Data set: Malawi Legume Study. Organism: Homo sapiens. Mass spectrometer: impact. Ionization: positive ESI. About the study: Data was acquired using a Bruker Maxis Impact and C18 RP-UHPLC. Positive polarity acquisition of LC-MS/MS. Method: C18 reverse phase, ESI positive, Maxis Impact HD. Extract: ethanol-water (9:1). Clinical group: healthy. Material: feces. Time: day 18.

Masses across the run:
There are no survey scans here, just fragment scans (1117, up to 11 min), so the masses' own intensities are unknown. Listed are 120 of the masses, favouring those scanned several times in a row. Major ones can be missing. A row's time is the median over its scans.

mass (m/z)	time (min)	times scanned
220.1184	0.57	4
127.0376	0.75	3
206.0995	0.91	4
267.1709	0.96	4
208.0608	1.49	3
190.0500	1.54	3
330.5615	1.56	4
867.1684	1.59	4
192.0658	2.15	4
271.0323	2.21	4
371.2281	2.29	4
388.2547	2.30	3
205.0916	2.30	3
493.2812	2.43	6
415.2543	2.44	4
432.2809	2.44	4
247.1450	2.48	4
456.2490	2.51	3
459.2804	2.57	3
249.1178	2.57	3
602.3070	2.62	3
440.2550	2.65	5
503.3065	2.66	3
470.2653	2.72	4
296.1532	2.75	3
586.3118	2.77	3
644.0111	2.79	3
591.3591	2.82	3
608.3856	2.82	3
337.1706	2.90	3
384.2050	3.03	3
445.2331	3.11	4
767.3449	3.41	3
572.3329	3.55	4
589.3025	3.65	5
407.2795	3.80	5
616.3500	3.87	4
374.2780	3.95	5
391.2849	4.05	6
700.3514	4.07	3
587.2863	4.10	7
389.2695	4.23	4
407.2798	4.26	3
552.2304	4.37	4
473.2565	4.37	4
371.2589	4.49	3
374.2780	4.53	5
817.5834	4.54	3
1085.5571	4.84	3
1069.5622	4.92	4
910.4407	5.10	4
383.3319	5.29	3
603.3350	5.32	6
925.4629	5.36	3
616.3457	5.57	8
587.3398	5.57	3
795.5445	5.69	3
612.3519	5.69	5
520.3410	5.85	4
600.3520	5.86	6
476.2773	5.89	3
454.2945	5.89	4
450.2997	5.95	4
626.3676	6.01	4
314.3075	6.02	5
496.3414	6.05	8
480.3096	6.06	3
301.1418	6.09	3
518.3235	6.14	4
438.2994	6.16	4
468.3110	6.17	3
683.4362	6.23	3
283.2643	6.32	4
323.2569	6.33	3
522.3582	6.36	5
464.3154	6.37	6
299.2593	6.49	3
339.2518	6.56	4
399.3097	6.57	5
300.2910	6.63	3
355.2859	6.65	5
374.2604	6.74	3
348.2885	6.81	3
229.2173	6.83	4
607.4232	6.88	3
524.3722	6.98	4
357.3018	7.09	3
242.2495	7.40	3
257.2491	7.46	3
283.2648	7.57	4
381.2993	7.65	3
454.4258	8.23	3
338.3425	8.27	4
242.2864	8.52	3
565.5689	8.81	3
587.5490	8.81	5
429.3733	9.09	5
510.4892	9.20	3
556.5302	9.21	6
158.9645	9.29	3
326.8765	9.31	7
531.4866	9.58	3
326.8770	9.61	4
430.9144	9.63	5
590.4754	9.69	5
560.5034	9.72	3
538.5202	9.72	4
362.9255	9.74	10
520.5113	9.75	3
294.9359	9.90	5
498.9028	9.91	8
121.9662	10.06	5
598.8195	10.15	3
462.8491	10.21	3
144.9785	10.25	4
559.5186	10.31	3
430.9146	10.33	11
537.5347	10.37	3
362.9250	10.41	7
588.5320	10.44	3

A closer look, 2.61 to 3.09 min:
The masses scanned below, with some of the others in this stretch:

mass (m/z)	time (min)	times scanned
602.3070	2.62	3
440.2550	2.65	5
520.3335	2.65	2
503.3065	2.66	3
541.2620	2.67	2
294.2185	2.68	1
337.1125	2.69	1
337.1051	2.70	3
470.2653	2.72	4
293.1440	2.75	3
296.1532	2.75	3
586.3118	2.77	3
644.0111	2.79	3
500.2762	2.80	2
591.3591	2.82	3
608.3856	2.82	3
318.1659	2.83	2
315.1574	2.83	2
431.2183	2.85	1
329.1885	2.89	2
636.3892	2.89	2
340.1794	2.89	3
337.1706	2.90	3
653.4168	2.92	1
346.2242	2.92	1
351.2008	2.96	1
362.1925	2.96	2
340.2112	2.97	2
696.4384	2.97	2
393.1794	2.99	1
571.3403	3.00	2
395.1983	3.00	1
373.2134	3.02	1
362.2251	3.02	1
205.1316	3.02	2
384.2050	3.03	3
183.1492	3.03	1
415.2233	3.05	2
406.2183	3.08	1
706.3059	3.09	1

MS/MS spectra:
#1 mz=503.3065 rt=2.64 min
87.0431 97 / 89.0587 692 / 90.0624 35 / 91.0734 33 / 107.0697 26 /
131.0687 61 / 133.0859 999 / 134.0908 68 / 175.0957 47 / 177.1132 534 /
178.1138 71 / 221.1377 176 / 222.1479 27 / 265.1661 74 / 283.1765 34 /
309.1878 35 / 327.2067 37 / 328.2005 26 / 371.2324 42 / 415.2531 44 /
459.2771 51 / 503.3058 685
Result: [M+H]+ of undecaethylene glycol (C22H46O12); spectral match. OCCOCCOCCOCCOCCOCCOCCOCCOCCOCCOCCO.
Peaks: m/z 87.0431 C4H7O2+; m/z 89.0587 C4H9O2+; m/z 107.0697 C4H11O3+; m/z 133.0859 C6H13O3+; m/z 175.0957 C8H15O4+; m/z 177.1132 C8H17O4+; m/z 221.1377 C10H21O5+; m/z 265.1661 C12H25O6+; m/z 283.1765 C12H27O7+; m/z 503.3058 precursor

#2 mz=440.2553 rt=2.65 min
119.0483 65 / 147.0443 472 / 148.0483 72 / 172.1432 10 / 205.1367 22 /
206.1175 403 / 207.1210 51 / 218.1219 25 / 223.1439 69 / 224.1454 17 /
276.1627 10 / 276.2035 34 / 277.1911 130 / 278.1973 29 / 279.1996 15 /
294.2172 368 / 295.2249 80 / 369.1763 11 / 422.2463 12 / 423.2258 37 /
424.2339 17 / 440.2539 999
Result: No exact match. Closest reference: Dicoumaroyl Spermidine, O=C(C=Cc1ccc(O)cc1)NCCCCNCCCNC(=O)C=Cc1ccc(O)cc1 ([M+H]+ 438.2387), shifted by +2.0157 (+H2). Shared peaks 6, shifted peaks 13. So [M+H]+ of C25H33N3O4. Likely change: two more hydrogens (a reduced form). The formula is firmer than the structure.
Peaks: m/z 119.0483 C8H7O+; m/z 147.0443 C9H7O2+; m/z 172.1432 C8H18N3O+; m/z 206.1175 C12H16NO2+; m/z 223.1439 C12H19N2O2+; m/z 277.1911 C16H25N2O2+; m/z 294.2172 C16H28N3O2+; m/z 423.2258 C25H31N2O4+ (NH3 lost); m/z 440.2539 precursor

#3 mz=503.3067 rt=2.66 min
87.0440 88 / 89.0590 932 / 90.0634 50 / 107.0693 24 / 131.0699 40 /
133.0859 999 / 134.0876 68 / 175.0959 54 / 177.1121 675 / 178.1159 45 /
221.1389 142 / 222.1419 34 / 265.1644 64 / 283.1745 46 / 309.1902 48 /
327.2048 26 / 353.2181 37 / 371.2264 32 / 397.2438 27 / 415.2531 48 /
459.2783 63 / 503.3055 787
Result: Putatively undecaethylene glycol (C22H46O12, [M+H]+): C(COCCO)OCCOCCOCCOCCOCCOCCOCCOCCOCCO.
Peaks: m/z 87.0440 C4H7O2+; m/z 89.0590 C4H9O2+; m/z 107.0693 C4H11O3+; m/z 131.0699 C6H11O3+; m/z 133.0859 C6H13O3+; m/z 175.0959 C8H15O4+; m/z 177.1121 C8H17O4+; m/z 221.1389 C10H21O5+; m/z 265.1644 C12H25O6+; m/z 283.1745 C12H27O7+; m/z 503.3055 precursor

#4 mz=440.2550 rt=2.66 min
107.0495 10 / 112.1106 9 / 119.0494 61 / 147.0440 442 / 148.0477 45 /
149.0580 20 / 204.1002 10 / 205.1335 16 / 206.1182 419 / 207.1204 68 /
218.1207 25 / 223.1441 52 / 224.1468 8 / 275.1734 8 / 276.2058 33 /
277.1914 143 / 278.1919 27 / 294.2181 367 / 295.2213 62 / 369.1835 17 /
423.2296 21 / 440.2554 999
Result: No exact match. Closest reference: Dicoumaroyl Spermidine, O=C(C=Cc1ccc(O)cc1)NCCCCNCCCNC(=O)C=Cc1ccc(O)cc1 ([M+H]+ 438.2387), shifted by +2.0157 (+H2). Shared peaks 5, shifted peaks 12. Ion C25H34N3O4+, neutral C25H33N3O4. Suggests two more hydrogens (a reduced form). The scaffold is a hypothesis.
Peaks: m/z 119.0494 C8H7O+; m/z 147.0440 C9H7O2+; m/z 205.1335 C12H17N2O+; m/z 206.1182 C12H16NO2+; m/z 223.1441 C12H19N2O2+; m/z 275.1734 C16H23N2O2+; m/z 276.2058 C16H26N3O+; m/z 277.1914 C16H25N2O2+; m/z 294.2181 C16H28N3O2+; m/z 423.2296 C25H31N2O4+ (NH3 lost); m/z 440.2554 precursor

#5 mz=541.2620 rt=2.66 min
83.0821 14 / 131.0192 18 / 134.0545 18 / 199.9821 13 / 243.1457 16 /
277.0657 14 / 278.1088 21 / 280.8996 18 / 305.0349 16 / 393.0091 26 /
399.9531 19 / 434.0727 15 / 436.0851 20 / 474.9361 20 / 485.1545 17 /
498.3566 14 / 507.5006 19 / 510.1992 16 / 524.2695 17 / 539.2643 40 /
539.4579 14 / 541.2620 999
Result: Appears at about the same time as scan 1, and together they fit one molecule, C22H46O12, as [M+H]+ there and [M+K]+ here. So this ion is probably C22H46KO12+.

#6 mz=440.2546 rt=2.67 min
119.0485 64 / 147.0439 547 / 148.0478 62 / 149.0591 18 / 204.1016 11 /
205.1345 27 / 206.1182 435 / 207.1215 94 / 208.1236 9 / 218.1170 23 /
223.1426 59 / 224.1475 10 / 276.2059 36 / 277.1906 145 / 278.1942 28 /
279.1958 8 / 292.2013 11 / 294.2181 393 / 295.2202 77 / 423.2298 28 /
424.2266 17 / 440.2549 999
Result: Level 3: related to the [M+H]+ ion of Dicoumaroyl Spermidine, O=C(C=Cc1ccc(O)cc1)NCCCCNCCCNC(=O)C=Cc1ccc(O)cc1, with +H2 (+2.0157 Da). 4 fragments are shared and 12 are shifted. That gives C25H33N3O4 ([M+H]+). Suggests two more hydrogens (a reduced form). Treat the relationship as a lead only.
Peaks: m/z 119.0485 C8H7O+; m/z 147.0439 C9H7O2+; m/z 149.0591 C9H9O2+; m/z 204.1016 C12H14NO2+; m/z 205.1345 C12H17N2O+; m/z 206.1182 C12H16NO2+; m/z 223.1426 C12H19N2O2+; m/z 276.2059 C16H26N3O+; m/z 277.1906 C16H25N2O2+; m/z 292.2013 C16H26N3O2+; m/z 294.2181 C16H28N3O2+; m/z 424.2266 C24H30N3O4+ (CH4 lost); m/z 440.2549 precursor

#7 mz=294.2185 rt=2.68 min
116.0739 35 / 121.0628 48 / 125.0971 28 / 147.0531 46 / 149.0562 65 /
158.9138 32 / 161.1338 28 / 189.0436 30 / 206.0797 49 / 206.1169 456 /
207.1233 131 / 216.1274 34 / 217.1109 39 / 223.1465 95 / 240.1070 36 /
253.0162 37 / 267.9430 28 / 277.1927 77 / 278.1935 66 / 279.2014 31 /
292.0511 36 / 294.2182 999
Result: Best ion formula, uncertain: C16H28N3O2+. (p = 0.53).
Peaks: m/z 125.0971 C8H13O+; m/z 161.1338 C12H17+; m/z 206.1169 C12H16NO2+ (C4H12N2 lost); m/z 277.1927 C16H25N2O2+ (NH3 lost); m/z 294.2182 precursor

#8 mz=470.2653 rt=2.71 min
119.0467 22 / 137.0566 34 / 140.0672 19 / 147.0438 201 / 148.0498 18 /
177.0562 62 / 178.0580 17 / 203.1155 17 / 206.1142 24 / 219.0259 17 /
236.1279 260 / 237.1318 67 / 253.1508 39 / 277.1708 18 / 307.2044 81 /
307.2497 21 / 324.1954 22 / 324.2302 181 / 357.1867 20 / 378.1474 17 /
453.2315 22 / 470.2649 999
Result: Likely formula C26H35N3O5 ([M+H]+, ion C26H36N3O5+). (p = 0.91).
Peaks: m/z 137.0566 C3H9N2O4+; m/z 147.0438 C9H7O2+; m/z 206.1142 C7H16N3O4+; m/z 236.1279 C13H18NO3+; m/z 277.1708 C19H21N2+; m/z 324.1954 C21H26NO2+; m/z 357.1867 C25H25O2+; m/z 470.2649 precursor

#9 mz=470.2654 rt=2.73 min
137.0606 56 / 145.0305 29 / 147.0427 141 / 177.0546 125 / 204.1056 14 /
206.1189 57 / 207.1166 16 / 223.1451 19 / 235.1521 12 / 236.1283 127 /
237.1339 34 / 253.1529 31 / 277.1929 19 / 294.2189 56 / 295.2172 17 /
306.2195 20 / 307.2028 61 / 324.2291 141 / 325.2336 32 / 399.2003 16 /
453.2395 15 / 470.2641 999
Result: Likely formula C26H35N3O5 ([M+H]+, ion C26H36N3O5+). (p = 0.97).
Peaks: m/z 137.0606 C8H9O2+; m/z 177.0546 C10H9O3+; m/z 206.1189 C12H16NO2+; m/z 207.1166 C16H15+; m/z 223.1451 C12H19N2O2+; m/z 236.1283 C13H18NO3+; m/z 253.1529 C13H21N2O3+; m/z 277.1929 C16H25N2O2+; m/z 294.2189 C16H28N3O2+; m/z 295.2172 C20H27N2+; m/z 307.2028 C17H27N2O3+; m/z 324.2291 C17H30N3O3+; m/z 453.2395 C26H33N2O5+ (NH3 lost); m/z 470.2641 precursor

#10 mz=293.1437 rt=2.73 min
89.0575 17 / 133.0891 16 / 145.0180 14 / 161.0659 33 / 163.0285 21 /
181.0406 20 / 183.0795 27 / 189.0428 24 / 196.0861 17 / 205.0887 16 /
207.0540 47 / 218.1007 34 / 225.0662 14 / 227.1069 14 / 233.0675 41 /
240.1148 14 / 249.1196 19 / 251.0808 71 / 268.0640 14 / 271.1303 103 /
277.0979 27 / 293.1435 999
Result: Probably not a sample metabolite as such: calcium adduct ion, CaC15H25O3+. (p = 0.55)

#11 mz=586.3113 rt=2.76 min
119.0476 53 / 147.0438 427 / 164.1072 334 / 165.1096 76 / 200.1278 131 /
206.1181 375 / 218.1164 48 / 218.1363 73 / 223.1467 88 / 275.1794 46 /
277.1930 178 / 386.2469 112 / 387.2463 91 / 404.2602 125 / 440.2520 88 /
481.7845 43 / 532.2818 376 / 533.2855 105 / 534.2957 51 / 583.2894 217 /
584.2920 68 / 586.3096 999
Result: Neutral losses: 3 H2O to 532.2818, C6H10O4 to 440.2520.

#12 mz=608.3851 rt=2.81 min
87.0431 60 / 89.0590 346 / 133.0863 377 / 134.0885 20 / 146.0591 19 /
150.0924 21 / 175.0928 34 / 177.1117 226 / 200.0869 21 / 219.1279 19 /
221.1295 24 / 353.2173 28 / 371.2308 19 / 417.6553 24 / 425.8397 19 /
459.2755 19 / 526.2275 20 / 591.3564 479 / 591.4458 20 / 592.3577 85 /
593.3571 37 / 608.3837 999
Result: [M+NH4]+ of C26H54O14, probably HO-PEG13-OH, OCCOCCOCCOCCOCCOCCOCCOCCOCCOCCOCCOCCOCCO. (p = 0.83).
Structure candidates for C26H54O14 [M+NH4]+, most likely first: HO-PEG13-OH, OCCOCCOCCOCCOCCOCCOCCOCCOCCOCCOCCOCCOCCO: 0.83; something else: 0.17
Peaks: m/z 87.0431 C4H7O2+; m/z 89.0590 C4H9O2+; m/z 133.0863 C6H13O3+; m/z 150.0924 C9H12NO+; m/z 177.1117 C8H17O4+; m/z 591.3564 C26H55O14+ (NH3 lost); m/z 608.3837 precursor

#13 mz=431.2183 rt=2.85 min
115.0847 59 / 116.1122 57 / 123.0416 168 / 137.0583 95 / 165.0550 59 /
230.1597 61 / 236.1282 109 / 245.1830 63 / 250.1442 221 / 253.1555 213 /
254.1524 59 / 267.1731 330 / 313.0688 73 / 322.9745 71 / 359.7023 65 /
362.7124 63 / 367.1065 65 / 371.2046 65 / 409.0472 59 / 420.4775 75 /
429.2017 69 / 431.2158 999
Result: Best ion formula, uncertain: C23H31N2O6+.

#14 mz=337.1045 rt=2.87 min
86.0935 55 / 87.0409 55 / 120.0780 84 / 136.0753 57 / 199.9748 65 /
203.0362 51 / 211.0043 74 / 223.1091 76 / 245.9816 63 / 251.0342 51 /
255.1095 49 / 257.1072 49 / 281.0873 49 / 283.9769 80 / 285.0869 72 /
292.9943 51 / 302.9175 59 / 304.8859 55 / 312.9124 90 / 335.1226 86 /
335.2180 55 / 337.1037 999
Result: Ion formula C18H18NaO5+; adduct and structure open. This ion alone may not settle the call.

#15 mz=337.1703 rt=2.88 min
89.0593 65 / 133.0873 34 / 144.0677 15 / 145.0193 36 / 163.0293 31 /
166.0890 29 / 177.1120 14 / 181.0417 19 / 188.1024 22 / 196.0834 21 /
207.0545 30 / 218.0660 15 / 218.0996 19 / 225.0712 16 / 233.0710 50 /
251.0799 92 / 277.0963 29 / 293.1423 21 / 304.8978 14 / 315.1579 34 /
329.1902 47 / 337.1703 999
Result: Small ions: 89.0593 C4H9O2+. Commonly read as 89.0593 (polyethylene glycol unit), though other structures fit.

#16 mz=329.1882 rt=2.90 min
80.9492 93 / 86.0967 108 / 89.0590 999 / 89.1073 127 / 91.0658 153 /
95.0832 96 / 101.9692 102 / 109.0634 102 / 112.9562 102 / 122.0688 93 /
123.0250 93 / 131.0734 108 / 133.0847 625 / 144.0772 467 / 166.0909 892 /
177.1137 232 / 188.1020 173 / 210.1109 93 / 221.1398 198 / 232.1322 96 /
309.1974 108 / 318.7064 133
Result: Small ions: 89.1073 C4H13N2+, 89.0590 C4H9O2+, 86.0967 C5H12N+. Commonly read as 89.0590 (polyethylene glycol unit), though other structures fit.

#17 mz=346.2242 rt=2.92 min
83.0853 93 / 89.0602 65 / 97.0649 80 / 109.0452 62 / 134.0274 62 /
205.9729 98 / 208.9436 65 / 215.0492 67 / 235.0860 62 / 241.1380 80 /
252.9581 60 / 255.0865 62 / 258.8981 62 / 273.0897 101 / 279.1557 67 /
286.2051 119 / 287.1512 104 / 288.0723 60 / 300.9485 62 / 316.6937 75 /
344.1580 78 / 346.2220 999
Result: Best ion formula, uncertain: C17H32NO6+. A better scan would help confirm this.

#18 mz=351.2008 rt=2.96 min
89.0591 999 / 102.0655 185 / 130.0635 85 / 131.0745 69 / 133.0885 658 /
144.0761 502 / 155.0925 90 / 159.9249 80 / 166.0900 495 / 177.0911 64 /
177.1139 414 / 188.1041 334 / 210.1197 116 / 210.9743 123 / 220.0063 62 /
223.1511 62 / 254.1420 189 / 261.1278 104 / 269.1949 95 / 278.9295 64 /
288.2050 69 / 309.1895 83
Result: Small ions: 144.0761 C5H10N3O2+, 102.0655 C3H8N3O+, 89.0591 C4H9O2+. Commonly read as 89.0591 (polyethylene glycol unit), though other structures fit.

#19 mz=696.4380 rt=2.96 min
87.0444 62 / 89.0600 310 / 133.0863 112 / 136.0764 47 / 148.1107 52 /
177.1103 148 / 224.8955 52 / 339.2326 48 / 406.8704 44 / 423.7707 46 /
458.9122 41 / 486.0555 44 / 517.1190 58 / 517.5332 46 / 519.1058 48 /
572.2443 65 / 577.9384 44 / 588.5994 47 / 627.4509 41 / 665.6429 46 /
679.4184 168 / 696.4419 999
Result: [M+NH4]+ of C30H62O16, probably HO-PEG15-OH, OCCOCCOCCOCCOCCOCCOCCOCCOCCOCCOCCOCCOCCOCCOCCO.

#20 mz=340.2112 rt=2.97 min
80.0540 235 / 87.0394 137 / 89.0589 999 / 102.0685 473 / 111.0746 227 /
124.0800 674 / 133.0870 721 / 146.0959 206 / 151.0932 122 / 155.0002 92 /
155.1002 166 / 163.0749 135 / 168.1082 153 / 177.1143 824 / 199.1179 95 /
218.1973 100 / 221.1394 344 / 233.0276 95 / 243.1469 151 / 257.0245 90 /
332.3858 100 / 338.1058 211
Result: Small ions: 89.0589 C4H9O2+. Commonly read as 89.0589 (polyethylene glycol unit), though other structures fit. Ranked ion formulas (unconfirmed): C18H30NO5+, score 0.50.

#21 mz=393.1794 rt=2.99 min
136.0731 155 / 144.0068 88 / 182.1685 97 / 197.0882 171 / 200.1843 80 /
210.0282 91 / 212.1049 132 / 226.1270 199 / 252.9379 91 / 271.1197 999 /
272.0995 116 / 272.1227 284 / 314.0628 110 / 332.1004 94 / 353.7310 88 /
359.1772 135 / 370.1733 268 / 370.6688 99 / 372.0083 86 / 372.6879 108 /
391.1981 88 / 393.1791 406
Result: Best ion formula, uncertain: C21H26N2NaO4+. (p = 0.55).
Peaks: m/z 136.0731 C6H11NNaO+; m/z 197.0882 C7H14N2NaO3+; m/z 212.1049 C12H15NNaO+; m/z 271.1197 C17H16N2Na+; m/z 393.1791 precursor

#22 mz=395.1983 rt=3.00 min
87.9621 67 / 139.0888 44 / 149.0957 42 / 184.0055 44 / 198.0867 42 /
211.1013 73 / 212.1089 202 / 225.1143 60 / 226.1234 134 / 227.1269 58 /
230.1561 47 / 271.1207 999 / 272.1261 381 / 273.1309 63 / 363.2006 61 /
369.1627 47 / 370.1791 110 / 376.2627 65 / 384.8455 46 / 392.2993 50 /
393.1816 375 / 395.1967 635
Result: Likely formula C23H26N2O4 ([M+H]+, ion C23H27N2O4+). A better scan would help confirm this. (p = 0.71).
Peaks: m/z 149.0957 C10H13O+; m/z 226.1234 C15H16NO+; m/z 395.1967 precursor

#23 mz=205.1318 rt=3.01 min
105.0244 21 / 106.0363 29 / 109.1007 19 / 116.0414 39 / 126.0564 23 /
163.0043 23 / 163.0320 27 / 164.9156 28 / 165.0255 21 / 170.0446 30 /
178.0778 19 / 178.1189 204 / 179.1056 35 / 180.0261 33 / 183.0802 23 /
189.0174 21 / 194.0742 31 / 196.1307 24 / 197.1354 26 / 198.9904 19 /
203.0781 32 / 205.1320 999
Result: Ion formula C10H18N2NaO+; adduct and structure open. A better scan would help confirm this.

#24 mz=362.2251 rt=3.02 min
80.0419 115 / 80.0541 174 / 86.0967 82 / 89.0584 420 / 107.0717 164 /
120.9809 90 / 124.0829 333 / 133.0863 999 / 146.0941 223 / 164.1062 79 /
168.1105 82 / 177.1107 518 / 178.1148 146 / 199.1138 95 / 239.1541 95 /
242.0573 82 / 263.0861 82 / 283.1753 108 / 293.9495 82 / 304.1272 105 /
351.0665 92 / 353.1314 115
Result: Small ions: 86.0967 C5H12N+.

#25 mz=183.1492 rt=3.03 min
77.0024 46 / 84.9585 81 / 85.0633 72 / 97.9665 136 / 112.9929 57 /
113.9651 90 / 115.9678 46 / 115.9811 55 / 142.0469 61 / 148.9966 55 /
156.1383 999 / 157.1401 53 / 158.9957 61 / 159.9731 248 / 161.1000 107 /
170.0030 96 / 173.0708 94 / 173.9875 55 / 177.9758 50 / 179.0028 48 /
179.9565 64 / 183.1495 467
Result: Best ion formula, uncertain: C10H19N2O+. (p = 0.55).
Peaks: m/z 156.1383 C9H18NO+ (HCN lost); m/z 183.1495 precursor

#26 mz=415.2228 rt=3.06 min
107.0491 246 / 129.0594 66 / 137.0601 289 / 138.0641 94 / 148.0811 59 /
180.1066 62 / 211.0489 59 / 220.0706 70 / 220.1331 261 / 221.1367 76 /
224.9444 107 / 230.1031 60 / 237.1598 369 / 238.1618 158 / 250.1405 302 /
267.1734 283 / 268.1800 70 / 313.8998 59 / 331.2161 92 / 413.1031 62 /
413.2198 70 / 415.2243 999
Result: Ion formula C23H31N2O5+; adduct and structure open. A better scan would help confirm this.

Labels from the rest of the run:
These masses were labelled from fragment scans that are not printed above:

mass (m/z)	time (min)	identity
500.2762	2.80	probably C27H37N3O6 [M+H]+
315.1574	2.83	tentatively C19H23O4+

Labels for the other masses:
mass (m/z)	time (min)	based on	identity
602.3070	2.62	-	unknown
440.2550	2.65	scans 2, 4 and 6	probably C25H33N3O4 [M+H]+
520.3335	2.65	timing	probably [M+NH4]+ of the molecule that gives 503.3065 (putatively undecaethylene glycol), usually a lab contaminant
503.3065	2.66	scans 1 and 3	putatively undecaethylene glycol, C22H46O12 [M+H]+, usually a lab contaminant
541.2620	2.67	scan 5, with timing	probably [M+K]+ of the molecule that gives 503.3065 (putatively undecaethylene glycol), usually a lab contaminant
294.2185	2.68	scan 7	tentatively C16H28N3O2+
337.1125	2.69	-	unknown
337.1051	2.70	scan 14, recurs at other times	probably C18H18NaO5+ (perhaps background, or a peak's tail)
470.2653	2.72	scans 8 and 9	probably C26H35N3O5 [M+H]+
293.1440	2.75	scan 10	probably a calcium adduct ion
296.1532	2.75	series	probably a PEG-type polymer or detergent, in a series 44.026 Da apart in neutral mass
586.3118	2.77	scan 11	unknown
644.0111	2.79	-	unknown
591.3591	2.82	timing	probably [M+H]+ of the molecule that gives 608.3856 (likely HO-PEG13-OH), usually a lab contaminant
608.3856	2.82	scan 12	likely HO-PEG13-OH, C26H54O14 [M+NH4]+, usually a lab contaminant
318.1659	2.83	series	probably a PEG-type polymer or detergent, in a series 44.026 Da apart in neutral mass
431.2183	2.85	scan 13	tentatively C23H31N2O6+
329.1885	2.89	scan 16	unknown
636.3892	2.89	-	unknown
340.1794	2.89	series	probably a PEG-type polymer or detergent, in a series 44.026 Da apart in neutral mass
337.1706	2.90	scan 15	unknown
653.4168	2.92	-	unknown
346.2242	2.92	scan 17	tentatively C17H32NO6+
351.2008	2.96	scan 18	unknown
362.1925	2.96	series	probably a PEG-type polymer or detergent, in a series 44.026 Da apart in neutral mass
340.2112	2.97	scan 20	unknown
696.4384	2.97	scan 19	likely HO-PEG15-OH, C30H62O16 [M+NH4]+, usually a lab contaminant
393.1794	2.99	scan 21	tentatively C21H26N2NaO4+
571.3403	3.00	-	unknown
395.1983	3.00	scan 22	probably C23H26N2O4 [M+H]+
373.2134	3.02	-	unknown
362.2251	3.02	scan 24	unknown
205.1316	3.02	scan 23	probably C10H18N2NaO+
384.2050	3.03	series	probably a PEG-type polymer or detergent, in a series 44.026 Da apart in neutral mass
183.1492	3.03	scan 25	tentatively C10H19N2O+
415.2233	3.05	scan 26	probably C23H31N2O5+
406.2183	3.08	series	probably a PEG-type polymer or detergent, in a series 44.026 Da apart in neutral mass
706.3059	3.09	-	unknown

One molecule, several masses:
- At 2.66 min, 3 masses probably come from one molecule, putatively undecaethylene glycol (C22H46O12), usually a lab contaminant: 503.3065 [M+H]+, 520.3335 [M+NH4]+ and 541.2620 [M+K]+.
- At 2.82 min, 2 masses probably come from one molecule, likely HO-PEG13-OH (C26H54O14), usually a lab contaminant: 608.3856 [M+NH4]+ and 591.3591 [M+H]+.